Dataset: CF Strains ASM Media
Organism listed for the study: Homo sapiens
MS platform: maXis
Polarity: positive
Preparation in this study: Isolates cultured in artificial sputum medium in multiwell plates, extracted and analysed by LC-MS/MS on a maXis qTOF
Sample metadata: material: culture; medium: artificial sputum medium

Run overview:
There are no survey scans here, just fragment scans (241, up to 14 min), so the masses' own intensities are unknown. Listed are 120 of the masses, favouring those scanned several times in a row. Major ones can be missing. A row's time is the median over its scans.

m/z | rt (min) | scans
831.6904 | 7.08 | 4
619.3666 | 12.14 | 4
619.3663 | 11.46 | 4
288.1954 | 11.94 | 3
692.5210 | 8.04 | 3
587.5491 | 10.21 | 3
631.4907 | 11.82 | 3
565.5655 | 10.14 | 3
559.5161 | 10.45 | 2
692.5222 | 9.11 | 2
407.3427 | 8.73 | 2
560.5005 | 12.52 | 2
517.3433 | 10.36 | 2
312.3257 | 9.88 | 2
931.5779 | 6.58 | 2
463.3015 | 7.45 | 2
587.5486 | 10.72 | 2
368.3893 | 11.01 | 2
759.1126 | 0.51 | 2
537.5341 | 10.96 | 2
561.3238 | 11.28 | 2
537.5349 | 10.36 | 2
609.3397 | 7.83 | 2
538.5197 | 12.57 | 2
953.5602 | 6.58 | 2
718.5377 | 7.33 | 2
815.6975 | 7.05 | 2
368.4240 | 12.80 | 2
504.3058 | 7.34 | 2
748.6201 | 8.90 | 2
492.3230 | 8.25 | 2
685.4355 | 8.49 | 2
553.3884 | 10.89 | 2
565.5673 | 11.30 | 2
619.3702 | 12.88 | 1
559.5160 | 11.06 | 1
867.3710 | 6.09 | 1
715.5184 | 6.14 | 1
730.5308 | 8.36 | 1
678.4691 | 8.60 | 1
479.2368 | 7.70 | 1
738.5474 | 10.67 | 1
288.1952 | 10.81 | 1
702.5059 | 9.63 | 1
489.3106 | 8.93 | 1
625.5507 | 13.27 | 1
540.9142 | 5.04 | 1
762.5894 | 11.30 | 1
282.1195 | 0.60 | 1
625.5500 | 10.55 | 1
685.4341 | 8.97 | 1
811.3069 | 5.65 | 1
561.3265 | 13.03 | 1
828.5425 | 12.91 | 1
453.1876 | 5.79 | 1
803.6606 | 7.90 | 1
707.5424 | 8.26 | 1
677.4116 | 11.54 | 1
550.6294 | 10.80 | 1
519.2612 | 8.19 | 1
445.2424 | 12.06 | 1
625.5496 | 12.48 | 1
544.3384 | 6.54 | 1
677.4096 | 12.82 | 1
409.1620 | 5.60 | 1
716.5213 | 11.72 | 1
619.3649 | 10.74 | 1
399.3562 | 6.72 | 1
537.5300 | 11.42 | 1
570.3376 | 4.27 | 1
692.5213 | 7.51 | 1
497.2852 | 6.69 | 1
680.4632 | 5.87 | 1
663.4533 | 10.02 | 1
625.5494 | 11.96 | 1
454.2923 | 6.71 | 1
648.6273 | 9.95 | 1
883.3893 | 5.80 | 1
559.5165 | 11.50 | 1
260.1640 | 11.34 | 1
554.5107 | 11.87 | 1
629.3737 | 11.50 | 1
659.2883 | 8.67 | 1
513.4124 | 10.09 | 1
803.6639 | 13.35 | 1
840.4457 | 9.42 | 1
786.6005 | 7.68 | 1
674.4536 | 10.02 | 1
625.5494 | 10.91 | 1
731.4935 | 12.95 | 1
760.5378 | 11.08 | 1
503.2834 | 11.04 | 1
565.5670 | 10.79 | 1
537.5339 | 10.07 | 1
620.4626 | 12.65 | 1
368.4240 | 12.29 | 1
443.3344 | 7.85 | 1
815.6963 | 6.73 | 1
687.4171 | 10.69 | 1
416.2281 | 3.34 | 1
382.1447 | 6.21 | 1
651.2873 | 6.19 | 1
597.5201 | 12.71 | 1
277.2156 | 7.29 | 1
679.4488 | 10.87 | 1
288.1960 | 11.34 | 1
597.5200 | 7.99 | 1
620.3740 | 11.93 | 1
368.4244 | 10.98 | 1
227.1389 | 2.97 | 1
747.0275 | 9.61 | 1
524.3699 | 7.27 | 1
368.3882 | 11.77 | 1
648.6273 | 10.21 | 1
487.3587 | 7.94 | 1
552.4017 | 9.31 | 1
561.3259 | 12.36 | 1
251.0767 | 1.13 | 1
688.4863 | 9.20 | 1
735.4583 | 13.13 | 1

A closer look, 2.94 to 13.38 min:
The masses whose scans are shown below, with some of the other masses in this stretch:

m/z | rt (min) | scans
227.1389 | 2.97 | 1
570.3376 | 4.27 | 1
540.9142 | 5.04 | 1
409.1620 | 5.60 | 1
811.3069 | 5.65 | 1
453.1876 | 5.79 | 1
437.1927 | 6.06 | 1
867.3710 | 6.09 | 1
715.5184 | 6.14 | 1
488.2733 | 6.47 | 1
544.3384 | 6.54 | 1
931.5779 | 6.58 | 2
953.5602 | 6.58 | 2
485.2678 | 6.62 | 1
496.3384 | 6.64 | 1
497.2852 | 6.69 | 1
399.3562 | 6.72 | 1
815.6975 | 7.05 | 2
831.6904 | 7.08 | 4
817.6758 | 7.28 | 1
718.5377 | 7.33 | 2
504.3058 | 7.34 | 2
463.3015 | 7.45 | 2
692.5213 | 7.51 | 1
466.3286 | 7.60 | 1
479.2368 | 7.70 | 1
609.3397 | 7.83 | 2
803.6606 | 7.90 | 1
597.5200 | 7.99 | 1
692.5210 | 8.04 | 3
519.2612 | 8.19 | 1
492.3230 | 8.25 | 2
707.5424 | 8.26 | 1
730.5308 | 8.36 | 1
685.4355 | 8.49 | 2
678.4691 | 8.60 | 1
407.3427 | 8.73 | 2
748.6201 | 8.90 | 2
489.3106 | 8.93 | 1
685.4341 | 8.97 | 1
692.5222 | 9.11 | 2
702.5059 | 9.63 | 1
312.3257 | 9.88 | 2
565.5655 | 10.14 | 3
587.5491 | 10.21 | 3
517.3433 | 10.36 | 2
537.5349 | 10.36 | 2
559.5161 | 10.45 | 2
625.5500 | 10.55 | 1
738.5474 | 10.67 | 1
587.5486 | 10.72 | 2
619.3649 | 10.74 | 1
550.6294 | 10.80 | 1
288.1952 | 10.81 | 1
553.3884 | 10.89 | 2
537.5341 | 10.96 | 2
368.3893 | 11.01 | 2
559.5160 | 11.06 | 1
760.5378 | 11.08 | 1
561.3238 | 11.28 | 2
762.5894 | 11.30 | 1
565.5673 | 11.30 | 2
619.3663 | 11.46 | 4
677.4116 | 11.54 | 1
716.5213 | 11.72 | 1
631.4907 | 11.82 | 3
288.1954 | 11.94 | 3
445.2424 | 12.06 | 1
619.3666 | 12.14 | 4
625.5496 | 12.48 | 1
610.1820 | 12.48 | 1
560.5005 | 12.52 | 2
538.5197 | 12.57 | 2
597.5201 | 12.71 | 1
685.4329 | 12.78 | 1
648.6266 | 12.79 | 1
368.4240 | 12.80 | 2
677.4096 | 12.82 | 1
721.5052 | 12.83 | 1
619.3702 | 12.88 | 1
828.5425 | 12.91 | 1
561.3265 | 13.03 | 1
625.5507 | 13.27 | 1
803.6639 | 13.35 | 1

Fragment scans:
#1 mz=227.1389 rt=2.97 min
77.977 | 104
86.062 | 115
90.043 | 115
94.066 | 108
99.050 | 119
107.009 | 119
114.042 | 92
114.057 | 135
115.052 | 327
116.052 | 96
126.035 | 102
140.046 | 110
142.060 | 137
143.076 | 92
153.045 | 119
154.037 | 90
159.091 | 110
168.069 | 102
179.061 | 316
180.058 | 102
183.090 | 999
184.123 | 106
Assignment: Fragments with one fitting formula: 94.066 C6H8N+.

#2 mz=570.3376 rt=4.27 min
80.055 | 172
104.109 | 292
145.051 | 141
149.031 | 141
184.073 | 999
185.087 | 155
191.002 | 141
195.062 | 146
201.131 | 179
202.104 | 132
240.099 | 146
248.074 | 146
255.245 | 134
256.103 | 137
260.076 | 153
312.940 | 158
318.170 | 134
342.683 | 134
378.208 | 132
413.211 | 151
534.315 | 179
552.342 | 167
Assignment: Precursor loses 2 H2O to 534.315.

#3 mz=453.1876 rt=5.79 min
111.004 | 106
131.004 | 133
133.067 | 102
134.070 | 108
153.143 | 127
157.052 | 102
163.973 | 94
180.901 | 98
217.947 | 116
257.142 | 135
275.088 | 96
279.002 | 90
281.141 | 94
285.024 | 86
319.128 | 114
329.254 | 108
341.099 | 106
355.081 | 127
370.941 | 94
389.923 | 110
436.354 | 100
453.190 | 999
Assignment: Ion formula probably C24H30NaO7+. A better scan would help confirm this.

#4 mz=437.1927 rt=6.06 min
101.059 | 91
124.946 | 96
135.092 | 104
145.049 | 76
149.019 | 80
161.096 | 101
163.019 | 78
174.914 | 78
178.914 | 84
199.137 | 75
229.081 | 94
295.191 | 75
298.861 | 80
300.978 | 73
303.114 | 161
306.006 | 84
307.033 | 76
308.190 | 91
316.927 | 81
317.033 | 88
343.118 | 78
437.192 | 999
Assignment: Ion formula probably C24H30NaO6+. A better scan would help confirm this.

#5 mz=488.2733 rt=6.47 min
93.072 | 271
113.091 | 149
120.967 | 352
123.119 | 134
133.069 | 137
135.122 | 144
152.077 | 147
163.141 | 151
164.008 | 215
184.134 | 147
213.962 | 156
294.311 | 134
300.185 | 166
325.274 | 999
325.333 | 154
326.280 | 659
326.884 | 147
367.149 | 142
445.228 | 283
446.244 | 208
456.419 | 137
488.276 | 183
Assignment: Ion formula probably C22H44NNaO7P+. A better scan would help confirm this.

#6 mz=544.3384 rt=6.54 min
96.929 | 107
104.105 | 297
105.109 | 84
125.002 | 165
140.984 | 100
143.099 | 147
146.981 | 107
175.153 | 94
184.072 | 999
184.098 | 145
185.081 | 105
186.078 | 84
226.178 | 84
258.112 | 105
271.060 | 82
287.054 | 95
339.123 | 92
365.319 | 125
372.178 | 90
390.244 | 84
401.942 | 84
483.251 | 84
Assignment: Fragment formulas: 185.081 C9H13O4+, 184.098 C9H14NO3+, 184.072 C5H15NO4P+. Tentatively the lipid LPC 20:4 (C28H50NO7P, [M+H]+). Confidence 0.57.

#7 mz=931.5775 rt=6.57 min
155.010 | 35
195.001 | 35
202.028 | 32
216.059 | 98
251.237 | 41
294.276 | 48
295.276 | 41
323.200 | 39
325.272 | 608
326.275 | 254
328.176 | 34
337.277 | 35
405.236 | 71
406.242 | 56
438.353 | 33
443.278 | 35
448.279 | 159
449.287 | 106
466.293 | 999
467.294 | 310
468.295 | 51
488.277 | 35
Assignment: Ion formula probably C44H89N2O14P2+. Confidence 0.81.

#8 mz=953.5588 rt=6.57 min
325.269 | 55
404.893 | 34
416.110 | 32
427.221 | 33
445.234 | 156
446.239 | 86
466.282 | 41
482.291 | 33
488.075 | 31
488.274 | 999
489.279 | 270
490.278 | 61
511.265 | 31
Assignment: Likely the lipid LPE 17:1 (C22H44NO7P, [2M+Na]+). This ion alone may not settle the call. Confidence 0.79.

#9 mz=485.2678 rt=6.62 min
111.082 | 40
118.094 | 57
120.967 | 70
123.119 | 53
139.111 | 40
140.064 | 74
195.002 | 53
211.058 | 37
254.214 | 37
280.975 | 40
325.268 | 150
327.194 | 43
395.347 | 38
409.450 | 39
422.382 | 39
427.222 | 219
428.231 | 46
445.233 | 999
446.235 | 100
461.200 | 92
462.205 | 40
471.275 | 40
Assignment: Tentative formulas, best first: C25H42O7P+ 0.29.

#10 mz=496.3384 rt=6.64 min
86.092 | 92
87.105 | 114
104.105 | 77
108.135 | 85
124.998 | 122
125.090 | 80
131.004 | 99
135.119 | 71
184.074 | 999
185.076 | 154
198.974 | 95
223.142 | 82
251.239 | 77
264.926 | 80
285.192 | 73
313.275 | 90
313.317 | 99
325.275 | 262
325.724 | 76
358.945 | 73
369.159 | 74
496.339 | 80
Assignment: Ion formula probably C24H51NO7P+. Confidence 0.89.

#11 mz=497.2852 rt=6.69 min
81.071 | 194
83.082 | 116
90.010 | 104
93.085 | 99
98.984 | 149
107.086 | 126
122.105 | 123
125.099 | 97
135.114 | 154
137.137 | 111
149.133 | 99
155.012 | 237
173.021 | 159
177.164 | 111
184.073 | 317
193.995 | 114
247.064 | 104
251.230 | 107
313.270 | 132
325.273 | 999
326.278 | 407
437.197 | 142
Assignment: Fragments with one fitting formula: 149.133 C11H17+, 107.086 C8H11+, 81.071 C6H9+.

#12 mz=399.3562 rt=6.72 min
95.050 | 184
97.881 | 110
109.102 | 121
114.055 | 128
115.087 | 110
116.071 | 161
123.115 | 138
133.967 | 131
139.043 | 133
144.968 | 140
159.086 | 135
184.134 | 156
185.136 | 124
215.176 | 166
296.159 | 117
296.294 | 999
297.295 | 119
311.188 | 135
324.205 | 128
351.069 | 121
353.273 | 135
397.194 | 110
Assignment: Composition C23H47N2O3+; not identified further. A better scan would help confirm this.

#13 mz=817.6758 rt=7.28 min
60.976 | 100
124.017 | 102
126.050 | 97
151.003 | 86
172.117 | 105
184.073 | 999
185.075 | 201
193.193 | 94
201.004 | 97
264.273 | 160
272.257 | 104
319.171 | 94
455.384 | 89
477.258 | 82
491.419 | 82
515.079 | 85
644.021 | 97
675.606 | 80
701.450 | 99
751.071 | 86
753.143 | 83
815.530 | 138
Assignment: Tentatively the lipid PC O-38:2 (C46H90NO7P, [M+NH4]+). Confidence 0.57.

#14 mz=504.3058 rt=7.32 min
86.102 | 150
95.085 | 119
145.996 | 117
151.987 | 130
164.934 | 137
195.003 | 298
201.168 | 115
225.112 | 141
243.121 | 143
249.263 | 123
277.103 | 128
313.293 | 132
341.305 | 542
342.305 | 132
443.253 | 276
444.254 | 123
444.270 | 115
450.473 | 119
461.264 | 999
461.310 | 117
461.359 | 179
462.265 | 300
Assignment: Tentatively the lipid LPE 18:0 (C23H48NO7P, [M+Na]+).

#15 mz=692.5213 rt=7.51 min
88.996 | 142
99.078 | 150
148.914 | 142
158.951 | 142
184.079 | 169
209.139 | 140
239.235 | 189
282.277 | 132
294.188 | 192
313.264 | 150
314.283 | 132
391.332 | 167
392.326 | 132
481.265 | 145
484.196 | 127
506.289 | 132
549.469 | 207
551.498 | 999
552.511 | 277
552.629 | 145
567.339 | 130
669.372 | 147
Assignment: Fragment formulas: 391.332 C22H48O3P+, 239.235 C16H31O+, 209.139 C9H21O5+. Ion formula probably C37H75NO8P+.

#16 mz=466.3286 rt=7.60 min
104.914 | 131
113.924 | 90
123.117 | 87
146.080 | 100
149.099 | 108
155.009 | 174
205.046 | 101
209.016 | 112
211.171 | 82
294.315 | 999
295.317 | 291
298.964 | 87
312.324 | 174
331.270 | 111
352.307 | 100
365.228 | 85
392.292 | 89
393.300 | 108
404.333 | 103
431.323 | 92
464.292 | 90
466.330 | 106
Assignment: Likely the lipid LPE O-18:1 (C23H48NO6P, [M+H]+). Confidence 0.74.

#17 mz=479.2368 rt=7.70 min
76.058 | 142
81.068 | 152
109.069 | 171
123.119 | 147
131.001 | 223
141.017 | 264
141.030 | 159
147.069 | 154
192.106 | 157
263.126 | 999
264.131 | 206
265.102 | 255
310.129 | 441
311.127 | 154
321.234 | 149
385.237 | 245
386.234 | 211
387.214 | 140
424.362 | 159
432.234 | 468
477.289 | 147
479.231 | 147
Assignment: Composition C22H36N2NaO8+; not identified further. A better scan would help confirm this.

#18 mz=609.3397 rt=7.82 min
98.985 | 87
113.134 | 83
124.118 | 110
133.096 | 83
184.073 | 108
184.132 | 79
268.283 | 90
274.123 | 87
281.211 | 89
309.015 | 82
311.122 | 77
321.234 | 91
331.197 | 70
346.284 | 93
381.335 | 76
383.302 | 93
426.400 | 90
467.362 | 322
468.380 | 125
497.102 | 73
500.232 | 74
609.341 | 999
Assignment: Fragments with one fitting formula: 133.096 C5H13N2O2+, 113.134 C8H17+.

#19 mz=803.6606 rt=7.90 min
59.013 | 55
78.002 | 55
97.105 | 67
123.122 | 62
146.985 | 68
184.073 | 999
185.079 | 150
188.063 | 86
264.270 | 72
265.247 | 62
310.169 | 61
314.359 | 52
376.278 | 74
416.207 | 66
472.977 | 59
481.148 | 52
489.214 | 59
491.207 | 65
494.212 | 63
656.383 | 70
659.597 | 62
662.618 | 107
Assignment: Peaks explained: 662.618 C39H85NO4P+, 264.270 C18H34N+, 184.073 C5H15NO4P+, 146.985 C4H4O4P+, 59.013 C2H3O2+. Tentatively the lipid SM 40:0;O4 (C45H93N2O8P, [M+H-H2O]+). Confidence 0.57.

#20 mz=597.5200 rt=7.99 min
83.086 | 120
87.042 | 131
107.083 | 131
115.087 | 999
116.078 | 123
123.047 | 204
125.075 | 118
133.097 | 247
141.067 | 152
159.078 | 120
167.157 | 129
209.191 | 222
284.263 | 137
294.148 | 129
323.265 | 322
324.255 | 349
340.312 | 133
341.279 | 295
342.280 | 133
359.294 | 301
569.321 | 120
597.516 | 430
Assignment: Ion formula probably C35H69N2O5+.

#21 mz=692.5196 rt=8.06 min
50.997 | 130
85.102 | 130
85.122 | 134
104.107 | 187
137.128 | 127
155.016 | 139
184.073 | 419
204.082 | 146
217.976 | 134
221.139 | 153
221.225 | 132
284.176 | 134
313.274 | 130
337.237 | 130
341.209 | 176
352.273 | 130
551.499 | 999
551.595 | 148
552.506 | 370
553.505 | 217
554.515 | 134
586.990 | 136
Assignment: Fragment formulas: 554.515 C34H68NO4+, 204.082 C15H10N+, 184.073 C5H15NO4P+, 104.107 C5H14NO+. Ion formula probably C37H75NO8P+. Confidence 0.66. Likely class: Glycerophospholipids.

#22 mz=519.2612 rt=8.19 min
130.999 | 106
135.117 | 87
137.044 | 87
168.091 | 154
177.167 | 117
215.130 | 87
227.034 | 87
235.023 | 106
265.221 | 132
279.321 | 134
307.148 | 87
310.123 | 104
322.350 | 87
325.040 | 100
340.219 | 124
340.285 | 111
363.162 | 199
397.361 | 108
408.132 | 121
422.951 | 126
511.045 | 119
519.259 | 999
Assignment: Fragments with one fitting formula: 135.117 C10H15+.

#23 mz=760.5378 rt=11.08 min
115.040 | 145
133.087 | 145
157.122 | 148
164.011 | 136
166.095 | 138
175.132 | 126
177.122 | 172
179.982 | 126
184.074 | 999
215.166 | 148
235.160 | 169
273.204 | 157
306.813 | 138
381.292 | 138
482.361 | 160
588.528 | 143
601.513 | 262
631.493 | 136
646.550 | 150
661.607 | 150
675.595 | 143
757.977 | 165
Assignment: Precursor loses C5H7NO3 to 631.493.

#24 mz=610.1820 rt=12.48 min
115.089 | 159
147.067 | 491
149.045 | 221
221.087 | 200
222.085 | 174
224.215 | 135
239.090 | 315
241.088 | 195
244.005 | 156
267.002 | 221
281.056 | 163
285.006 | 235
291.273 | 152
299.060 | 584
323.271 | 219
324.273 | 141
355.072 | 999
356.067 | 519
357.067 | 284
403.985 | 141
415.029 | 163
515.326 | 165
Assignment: Likely siloxane background ion. A better scan would help confirm this. Confidence 0.93.

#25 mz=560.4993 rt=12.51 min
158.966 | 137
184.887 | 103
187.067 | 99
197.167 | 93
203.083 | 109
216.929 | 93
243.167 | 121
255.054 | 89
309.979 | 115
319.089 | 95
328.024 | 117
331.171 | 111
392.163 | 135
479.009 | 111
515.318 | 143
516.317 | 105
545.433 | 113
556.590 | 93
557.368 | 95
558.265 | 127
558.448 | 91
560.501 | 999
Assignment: Composition C34H67NNaO3+; not identified further. This ion alone may not settle the call.

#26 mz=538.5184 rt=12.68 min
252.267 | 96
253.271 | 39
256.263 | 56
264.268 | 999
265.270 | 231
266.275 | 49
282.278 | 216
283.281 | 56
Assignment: Level 3: Cer 18:1;O2/16:0 | C34H67NO3 | [M+H]+.

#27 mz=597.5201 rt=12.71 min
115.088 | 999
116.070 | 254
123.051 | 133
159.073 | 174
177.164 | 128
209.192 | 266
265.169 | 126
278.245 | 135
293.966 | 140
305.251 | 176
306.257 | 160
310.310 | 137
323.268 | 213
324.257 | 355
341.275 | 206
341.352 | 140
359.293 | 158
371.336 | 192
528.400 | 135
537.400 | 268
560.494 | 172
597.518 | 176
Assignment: Ion formula probably C35H69N2O5+.

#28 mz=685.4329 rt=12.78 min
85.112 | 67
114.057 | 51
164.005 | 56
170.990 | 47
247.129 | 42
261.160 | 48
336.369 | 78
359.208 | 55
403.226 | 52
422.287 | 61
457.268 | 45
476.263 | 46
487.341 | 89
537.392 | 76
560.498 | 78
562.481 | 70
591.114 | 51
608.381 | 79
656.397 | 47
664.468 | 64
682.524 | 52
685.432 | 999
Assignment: Composition C42H63NaO4P+; not identified further. This ion alone may not settle the call.

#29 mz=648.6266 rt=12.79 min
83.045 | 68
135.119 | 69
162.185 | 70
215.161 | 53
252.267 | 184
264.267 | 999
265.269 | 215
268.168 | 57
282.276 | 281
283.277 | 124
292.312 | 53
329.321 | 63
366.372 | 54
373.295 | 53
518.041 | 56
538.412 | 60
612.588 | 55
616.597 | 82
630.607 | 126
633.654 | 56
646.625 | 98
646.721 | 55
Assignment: Likely the lipid Cer 42:2;O2 (C42H81NO3, [M+H]+). Confidence 0.74.

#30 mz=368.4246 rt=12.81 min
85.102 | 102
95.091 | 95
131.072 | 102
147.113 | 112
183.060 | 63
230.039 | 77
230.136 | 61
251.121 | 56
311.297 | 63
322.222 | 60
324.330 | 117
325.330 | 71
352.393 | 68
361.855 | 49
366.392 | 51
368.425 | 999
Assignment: Composition C25H54N+; not identified further. A better scan would help confirm this.

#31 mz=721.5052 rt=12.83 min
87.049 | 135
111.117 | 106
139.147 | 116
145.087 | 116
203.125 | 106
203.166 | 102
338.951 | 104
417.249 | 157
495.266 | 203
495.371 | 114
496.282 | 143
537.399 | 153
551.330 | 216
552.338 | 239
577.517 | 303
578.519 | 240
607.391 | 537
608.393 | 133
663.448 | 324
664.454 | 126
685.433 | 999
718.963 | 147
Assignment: Ion formula probably C44H70N2O4P+. This ion alone may not settle the call. Confidence 0.77.

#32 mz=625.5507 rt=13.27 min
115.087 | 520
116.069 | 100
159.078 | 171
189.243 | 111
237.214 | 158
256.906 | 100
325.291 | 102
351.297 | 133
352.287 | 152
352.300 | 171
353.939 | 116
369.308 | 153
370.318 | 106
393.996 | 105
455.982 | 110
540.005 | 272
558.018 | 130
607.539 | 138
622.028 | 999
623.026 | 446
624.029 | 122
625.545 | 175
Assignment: Ion formula probably C37H73N2O5+. Some main peaks are unassigned, so the spectrum may be mixed.

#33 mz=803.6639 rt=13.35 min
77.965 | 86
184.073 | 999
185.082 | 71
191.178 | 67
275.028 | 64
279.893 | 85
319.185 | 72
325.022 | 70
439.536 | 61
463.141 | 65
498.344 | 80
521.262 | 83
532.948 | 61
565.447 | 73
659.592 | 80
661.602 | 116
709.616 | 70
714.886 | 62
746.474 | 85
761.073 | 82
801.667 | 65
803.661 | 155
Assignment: Peaks explained: 709.616 C40H86O7P+, 191.178 C14H23+, 184.073 C5H15NO4P+. Likely the lipid SM 40:1;O3 (C45H91N2O7P, [M+H]+). Confidence 0.74.

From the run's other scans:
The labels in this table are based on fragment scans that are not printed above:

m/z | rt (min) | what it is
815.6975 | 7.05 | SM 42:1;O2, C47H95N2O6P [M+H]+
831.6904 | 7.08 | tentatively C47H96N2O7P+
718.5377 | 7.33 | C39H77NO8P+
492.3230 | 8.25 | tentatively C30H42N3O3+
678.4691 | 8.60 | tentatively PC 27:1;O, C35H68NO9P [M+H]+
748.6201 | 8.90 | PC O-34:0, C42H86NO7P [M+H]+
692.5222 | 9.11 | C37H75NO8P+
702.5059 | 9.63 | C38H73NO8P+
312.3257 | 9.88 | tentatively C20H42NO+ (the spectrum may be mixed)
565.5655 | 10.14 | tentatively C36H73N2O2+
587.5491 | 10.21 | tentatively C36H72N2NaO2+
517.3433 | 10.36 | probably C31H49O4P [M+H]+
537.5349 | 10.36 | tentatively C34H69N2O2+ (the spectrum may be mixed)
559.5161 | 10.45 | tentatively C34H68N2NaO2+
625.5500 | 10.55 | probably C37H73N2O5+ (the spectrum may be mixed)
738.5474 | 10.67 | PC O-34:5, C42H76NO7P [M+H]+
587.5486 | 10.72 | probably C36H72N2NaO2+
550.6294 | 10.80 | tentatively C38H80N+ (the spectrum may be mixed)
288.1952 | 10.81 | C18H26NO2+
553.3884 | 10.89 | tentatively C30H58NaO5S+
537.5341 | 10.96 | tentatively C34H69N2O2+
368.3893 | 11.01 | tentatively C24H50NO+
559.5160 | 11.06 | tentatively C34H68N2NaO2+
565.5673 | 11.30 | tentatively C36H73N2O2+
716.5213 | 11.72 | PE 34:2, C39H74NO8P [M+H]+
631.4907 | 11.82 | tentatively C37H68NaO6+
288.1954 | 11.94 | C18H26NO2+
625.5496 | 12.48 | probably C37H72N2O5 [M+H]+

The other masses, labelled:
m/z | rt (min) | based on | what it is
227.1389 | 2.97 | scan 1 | unknown
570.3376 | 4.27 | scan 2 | unknown
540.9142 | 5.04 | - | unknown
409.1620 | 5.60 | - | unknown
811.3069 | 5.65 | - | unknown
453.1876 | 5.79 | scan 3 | tentatively C24H30NaO7+
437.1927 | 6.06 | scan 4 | tentatively C24H30NaO6+
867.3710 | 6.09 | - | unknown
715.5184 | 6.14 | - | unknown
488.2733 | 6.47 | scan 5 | tentatively C22H44NNaO7P+
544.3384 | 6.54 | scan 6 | tentatively LPC 20:4, C28H50NO7P [M+H]+
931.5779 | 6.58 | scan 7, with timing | probably [2M+H]+ of the molecule that gives 953.5602 (likely LPE 17:1)
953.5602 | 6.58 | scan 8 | likely LPE 17:1, C22H44NO7P [2M+Na]+
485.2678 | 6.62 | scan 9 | unknown
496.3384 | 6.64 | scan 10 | tentatively C24H51NO7P+
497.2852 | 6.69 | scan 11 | unknown
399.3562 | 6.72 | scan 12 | probably C23H47N2O3+
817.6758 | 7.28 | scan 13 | tentatively PC O-38:2, C46H90NO7P [M+NH4]+
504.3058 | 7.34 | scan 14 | tentatively LPE 18:0, C23H48NO7P [M+Na]+
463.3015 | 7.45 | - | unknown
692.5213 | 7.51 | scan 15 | tentatively C37H75NO8P+
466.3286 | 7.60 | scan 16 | likely LPE O-18:1, C23H48NO6P [M+H]+
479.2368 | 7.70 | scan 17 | probably C22H36N2NaO8+
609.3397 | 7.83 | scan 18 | unknown
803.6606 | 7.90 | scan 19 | tentatively SM 40:0;O4, C45H93N2O8P [M+H-H2O]+
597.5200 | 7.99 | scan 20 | tentatively C35H69N2O5+
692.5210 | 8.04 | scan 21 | tentatively C37H75NO8P+
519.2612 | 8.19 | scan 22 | unknown
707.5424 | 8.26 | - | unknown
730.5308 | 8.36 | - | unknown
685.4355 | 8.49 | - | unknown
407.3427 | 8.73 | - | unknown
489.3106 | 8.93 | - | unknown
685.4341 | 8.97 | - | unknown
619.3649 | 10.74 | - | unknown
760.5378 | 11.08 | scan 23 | unknown
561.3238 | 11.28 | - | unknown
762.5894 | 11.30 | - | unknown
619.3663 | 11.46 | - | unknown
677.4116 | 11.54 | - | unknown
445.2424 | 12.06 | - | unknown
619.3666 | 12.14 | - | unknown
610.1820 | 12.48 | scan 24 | probably a siloxane background ion
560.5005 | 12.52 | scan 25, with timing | probably [M+Na]+ of the molecule that gives 538.5197 (Cer 18:1;O2/16:0)
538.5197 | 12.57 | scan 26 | Cer 18:1;O2/16:0, C34H67NO3 [M+H]+
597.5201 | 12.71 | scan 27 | tentatively C35H69N2O5+
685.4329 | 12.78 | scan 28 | probably C42H63NaO4P+
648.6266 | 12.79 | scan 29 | likely Cer 42:2;O2, C42H81NO3 [M+H]+
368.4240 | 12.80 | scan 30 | probably C25H54N+
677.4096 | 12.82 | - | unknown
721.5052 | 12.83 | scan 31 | tentatively C44H70N2O4P+
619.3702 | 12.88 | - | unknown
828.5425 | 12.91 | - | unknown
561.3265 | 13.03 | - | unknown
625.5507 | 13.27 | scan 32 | tentatively C37H73N2O5+ (the spectrum may be mixed)
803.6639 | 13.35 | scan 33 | likely SM 40:1;O3, C45H91N2O7P [M+H]+

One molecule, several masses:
- At 6.58 min, 2 masses probably come from one molecule, likely LPE 17:1 (C22H44NO7P): 953.5602 [2M+Na]+ and 931.5779 [2M+H]+.
- At 12.57 min, 2 masses probably come from one molecule, Cer 18:1;O2/16:0 (C34H67NO3): 538.5197 [M+H]+ and 560.5005 [M+Na]+.